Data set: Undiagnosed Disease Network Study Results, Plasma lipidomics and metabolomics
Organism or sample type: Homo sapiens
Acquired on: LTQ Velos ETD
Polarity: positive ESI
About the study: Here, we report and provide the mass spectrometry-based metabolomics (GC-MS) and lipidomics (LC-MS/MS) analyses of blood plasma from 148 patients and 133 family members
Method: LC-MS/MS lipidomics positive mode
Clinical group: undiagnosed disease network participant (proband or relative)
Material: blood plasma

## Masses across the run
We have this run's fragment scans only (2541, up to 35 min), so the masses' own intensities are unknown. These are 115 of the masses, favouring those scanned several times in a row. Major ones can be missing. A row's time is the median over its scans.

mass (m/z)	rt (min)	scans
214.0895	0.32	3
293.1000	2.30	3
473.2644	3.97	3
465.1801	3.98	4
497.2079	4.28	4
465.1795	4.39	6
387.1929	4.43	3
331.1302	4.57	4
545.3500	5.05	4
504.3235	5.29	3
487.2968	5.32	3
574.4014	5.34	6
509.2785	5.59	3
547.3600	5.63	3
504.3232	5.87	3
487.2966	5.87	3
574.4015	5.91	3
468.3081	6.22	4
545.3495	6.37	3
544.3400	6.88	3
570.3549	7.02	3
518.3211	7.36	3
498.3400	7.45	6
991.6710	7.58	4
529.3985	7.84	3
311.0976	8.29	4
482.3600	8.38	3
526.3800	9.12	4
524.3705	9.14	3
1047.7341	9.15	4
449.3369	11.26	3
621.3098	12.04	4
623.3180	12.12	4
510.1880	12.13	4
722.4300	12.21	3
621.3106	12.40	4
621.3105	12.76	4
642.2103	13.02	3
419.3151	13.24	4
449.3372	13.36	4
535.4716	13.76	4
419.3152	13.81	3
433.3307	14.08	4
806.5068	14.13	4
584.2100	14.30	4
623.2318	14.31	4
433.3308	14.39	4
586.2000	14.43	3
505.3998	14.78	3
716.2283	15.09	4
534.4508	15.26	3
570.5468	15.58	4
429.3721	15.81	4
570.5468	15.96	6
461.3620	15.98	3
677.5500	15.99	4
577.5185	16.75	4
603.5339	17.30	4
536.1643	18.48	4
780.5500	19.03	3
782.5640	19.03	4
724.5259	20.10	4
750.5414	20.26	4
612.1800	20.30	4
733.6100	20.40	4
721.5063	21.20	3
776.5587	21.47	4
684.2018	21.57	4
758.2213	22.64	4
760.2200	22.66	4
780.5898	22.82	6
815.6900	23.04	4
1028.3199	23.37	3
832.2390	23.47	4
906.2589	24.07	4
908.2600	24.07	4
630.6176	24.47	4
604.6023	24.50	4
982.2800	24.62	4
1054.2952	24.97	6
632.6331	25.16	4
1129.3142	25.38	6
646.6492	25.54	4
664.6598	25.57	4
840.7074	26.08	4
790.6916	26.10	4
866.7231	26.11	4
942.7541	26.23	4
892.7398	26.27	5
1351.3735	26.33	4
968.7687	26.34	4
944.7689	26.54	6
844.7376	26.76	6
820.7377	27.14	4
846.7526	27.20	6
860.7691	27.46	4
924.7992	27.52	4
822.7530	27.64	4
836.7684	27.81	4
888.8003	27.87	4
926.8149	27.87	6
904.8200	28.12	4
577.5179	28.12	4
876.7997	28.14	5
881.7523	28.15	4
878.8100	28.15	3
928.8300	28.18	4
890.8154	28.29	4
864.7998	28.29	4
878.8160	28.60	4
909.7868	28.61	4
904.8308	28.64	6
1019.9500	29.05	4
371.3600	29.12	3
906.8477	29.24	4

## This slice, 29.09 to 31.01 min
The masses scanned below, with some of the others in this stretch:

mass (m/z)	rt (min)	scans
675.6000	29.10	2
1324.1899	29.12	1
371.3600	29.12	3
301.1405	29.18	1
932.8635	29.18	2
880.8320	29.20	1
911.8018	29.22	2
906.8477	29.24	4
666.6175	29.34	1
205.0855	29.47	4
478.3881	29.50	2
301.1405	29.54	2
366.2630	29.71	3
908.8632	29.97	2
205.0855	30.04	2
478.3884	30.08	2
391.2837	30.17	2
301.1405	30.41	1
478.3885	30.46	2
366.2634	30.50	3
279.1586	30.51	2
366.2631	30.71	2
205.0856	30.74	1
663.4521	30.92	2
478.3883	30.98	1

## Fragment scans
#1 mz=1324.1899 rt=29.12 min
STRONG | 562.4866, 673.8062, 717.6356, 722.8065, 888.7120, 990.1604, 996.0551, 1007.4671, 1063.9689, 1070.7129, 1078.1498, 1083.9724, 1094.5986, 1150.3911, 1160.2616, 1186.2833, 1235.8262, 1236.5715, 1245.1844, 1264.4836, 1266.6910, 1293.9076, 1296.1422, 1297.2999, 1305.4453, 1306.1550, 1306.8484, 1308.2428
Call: Ion formula C90H156NaO4+; adduct and structure open. Another ion of the same compound would help confirm this. Some main peaks are unassigned, so the spectrum may be mixed.

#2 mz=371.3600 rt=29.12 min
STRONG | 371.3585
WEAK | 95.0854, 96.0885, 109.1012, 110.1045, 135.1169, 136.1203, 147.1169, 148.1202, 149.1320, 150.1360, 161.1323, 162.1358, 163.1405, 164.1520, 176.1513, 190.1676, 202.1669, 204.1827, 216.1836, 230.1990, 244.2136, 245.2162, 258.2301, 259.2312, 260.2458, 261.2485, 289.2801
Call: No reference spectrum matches. Formula: undetermined. Low-mass fragments fit 161.1323 C12H17+, 149.1320 C11H17+, 147.1169 C11H15+, 135.1169 C10H15+, 109.1012 C8H13+, 95.0854 C7H11+.

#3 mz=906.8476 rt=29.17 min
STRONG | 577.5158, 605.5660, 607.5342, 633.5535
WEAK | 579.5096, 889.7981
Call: Tentative composition C57H112NO6+. This scan alone may not settle the call.

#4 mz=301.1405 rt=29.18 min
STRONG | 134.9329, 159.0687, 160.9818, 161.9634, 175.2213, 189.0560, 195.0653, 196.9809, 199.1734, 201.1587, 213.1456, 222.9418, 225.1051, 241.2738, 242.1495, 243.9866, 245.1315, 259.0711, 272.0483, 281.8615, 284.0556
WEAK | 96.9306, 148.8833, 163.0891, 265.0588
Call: Tentative composition C16H22NaO4+.

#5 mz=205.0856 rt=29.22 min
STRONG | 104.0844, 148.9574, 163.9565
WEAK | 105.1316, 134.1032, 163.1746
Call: Ion formula C12H13O3+; adduct and structure open. This scan alone may not settle the call. Some main peaks are unassigned, so the spectrum may be mixed.

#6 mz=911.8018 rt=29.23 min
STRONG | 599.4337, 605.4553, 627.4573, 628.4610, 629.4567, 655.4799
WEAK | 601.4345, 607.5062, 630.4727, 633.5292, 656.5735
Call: Ion formula C57H108NaO6+; adduct and structure open. This scan alone may not settle the call. Some main peaks are unassigned, so the spectrum may be mixed.

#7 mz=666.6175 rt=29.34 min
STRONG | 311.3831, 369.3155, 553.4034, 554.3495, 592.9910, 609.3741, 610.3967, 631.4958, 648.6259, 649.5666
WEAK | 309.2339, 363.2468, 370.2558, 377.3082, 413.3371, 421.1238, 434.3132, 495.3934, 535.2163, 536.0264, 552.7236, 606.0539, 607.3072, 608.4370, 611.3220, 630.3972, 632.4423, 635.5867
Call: Tentative composition C45H80NO2+. This scan alone may not settle the call. Some main peaks are unassigned, so the spectrum may be mixed.

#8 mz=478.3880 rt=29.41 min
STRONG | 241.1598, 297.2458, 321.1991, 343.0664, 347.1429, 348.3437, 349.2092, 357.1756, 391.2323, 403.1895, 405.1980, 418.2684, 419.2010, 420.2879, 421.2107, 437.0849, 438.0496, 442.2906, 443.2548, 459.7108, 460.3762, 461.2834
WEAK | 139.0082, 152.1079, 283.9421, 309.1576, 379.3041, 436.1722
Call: Tentative composition C29H52NO4+. Some main peaks are unassigned, so the spectrum may be mixed.

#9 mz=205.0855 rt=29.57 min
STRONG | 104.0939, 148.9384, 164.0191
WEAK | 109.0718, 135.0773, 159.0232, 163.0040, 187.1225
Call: Tentative composition C12H13O3+. This scan alone may not settle the call. Some main peaks are unassigned, so the spectrum may be mixed.

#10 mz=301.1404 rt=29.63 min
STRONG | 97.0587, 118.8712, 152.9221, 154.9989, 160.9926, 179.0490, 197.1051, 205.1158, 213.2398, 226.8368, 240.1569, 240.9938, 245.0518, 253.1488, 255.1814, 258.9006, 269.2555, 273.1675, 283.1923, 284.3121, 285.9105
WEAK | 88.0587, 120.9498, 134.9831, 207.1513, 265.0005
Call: Tentative composition C16H22NaO4+. This scan alone may not settle the call.

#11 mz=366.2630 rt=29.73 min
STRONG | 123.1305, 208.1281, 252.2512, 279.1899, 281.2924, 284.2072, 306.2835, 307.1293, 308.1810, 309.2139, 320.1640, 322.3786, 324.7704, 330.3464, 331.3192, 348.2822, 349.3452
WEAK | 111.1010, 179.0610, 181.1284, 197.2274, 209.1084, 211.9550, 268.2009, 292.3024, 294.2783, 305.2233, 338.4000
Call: Tentative composition C21H36NO4+. Some main peaks are unassigned, so the spectrum may be mixed.

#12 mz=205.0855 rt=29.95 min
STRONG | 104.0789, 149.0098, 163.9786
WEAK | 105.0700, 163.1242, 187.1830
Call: Ion formula C12H13O3+; adduct and structure open. This scan alone may not settle the call. Some main peaks are unassigned, so the spectrum may be mixed.

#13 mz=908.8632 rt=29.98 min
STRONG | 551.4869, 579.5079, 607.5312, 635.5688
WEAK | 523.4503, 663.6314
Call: Ion formula C57H114NO6+; adduct and structure open. Some main peaks are unassigned, so the spectrum may be mixed.

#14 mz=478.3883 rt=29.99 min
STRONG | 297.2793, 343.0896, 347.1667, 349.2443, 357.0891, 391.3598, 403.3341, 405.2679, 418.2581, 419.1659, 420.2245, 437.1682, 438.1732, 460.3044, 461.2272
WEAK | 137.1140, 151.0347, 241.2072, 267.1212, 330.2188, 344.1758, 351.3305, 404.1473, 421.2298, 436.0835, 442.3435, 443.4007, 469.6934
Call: Tentative composition C29H52NO4+. Some main peaks are unassigned, so the spectrum may be mixed.

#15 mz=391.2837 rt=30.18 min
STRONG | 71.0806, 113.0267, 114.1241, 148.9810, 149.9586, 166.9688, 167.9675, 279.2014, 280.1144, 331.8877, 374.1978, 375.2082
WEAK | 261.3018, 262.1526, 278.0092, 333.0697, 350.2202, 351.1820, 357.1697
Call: Ion formula C24H39O4+; adduct and structure open. This scan alone may not settle the call. Some main peaks are unassigned, so the spectrum may be mixed.

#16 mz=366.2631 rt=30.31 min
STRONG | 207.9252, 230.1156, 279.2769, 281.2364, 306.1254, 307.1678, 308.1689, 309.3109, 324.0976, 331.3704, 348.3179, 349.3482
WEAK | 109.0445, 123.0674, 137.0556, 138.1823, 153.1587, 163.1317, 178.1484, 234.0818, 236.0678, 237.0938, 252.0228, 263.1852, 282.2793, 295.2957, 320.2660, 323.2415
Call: Tentative composition C21H36NO4+. This scan alone may not settle the call. Some main peaks are unassigned, so the spectrum may be mixed.

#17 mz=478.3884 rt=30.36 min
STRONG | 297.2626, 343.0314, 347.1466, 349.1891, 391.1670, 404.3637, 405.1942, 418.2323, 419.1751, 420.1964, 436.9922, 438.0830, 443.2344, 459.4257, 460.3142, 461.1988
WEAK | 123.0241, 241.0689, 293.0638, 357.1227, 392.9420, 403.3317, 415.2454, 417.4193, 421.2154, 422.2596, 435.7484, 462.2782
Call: Tentative composition C29H52NO4+. Some main peaks are unassigned, so the spectrum may be mixed.

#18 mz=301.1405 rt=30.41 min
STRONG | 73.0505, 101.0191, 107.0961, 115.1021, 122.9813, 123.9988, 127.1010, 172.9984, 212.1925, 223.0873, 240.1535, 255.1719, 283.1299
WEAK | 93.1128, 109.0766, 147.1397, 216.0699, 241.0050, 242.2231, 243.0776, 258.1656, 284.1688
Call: Tentative composition C16H22NaO4+. This scan alone may not settle the call.

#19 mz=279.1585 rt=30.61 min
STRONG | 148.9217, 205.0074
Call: Tentative composition C16H23O4+. Some main peaks are unassigned, so the spectrum may be mixed.

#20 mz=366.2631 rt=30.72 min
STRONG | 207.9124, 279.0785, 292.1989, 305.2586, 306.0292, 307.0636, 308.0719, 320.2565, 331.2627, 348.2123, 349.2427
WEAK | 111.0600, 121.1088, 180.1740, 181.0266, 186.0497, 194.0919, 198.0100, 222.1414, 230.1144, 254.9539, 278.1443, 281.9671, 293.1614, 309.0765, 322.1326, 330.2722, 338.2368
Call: Tentative composition C21H36NO4+. Some main peaks are unassigned, so the spectrum may be mixed.

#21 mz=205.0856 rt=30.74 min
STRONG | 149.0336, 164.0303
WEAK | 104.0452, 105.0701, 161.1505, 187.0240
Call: Tentative composition C12H13O3+. This scan alone may not settle the call. Some main peaks are unassigned, so the spectrum may be mixed.

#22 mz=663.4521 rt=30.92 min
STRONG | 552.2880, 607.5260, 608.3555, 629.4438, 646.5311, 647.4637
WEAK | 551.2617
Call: Ion formula C42H64O4P+; adduct and structure open. This scan alone may not settle the call. Some main peaks are unassigned, so the spectrum may be mixed.

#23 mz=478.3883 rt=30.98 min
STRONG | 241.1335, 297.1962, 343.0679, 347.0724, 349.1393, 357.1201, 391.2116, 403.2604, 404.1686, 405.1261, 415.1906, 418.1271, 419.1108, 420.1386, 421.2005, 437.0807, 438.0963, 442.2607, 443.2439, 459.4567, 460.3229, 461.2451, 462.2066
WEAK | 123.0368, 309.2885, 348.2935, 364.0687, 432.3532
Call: Tentative composition C29H52NO4+. This scan alone may not settle the call. Some main peaks are unassigned, so the spectrum may be mixed.

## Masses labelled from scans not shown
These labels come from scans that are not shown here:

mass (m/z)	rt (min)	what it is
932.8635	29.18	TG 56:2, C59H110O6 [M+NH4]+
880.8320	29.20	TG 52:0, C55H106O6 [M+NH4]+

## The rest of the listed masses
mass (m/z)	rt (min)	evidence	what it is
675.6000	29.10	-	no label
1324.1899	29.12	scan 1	probably C90H156NaO4+ (the spectrum may be mixed)
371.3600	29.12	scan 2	no label
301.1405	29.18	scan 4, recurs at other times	tentatively C16H22NaO4+ (perhaps background, or a peak's tail)
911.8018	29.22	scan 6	probably C57H108NaO6+ (the spectrum may be mixed)
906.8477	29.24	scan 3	tentatively C57H112NO6+
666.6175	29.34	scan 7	tentatively C45H80NO2+ (the spectrum may be mixed)
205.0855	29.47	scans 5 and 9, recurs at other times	probably C12H13O3+ (the spectrum may be mixed) (perhaps background, or a peak's tail)
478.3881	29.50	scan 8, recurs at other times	tentatively C29H52NO4+ (the spectrum may be mixed) (perhaps background, or a peak's tail)
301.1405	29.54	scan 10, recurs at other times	tentatively C16H22NaO4+ (perhaps background, or a peak's tail)
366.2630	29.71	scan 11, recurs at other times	tentatively C21H36NO4+ (the spectrum may be mixed) (perhaps background, or a peak's tail)
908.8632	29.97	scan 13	probably C57H114NO6+ (the spectrum may be mixed)
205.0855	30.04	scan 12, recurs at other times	probably C12H13O3+ (the spectrum may be mixed) (perhaps background, or a peak's tail)
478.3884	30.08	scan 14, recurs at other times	tentatively C29H52NO4+ (the spectrum may be mixed) (perhaps background, or a peak's tail)
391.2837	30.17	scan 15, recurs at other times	probably C24H39O4+ (the spectrum may be mixed) (perhaps background, or a peak's tail)
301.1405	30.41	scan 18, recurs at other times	tentatively C16H22NaO4+ (perhaps background, or a peak's tail)
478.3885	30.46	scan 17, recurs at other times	tentatively C29H52NO4+ (the spectrum may be mixed) (perhaps background, or a peak's tail)
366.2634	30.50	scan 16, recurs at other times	tentatively C21H36NO4+ (the spectrum may be mixed) (perhaps background, or a peak's tail)
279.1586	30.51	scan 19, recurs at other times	tentatively C16H23O4+ (the spectrum may be mixed) (perhaps background, or a peak's tail)
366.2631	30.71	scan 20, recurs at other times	tentatively C21H36NO4+ (the spectrum may be mixed) (perhaps background, or a peak's tail)
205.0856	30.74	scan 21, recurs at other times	tentatively C12H13O3+ (the spectrum may be mixed) (perhaps background, or a peak's tail)
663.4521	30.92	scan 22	probably C42H64O4P+ (the spectrum may be mixed)
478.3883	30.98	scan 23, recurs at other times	tentatively C29H52NO4+ (the spectrum may be mixed) (perhaps background, or a peak's tail)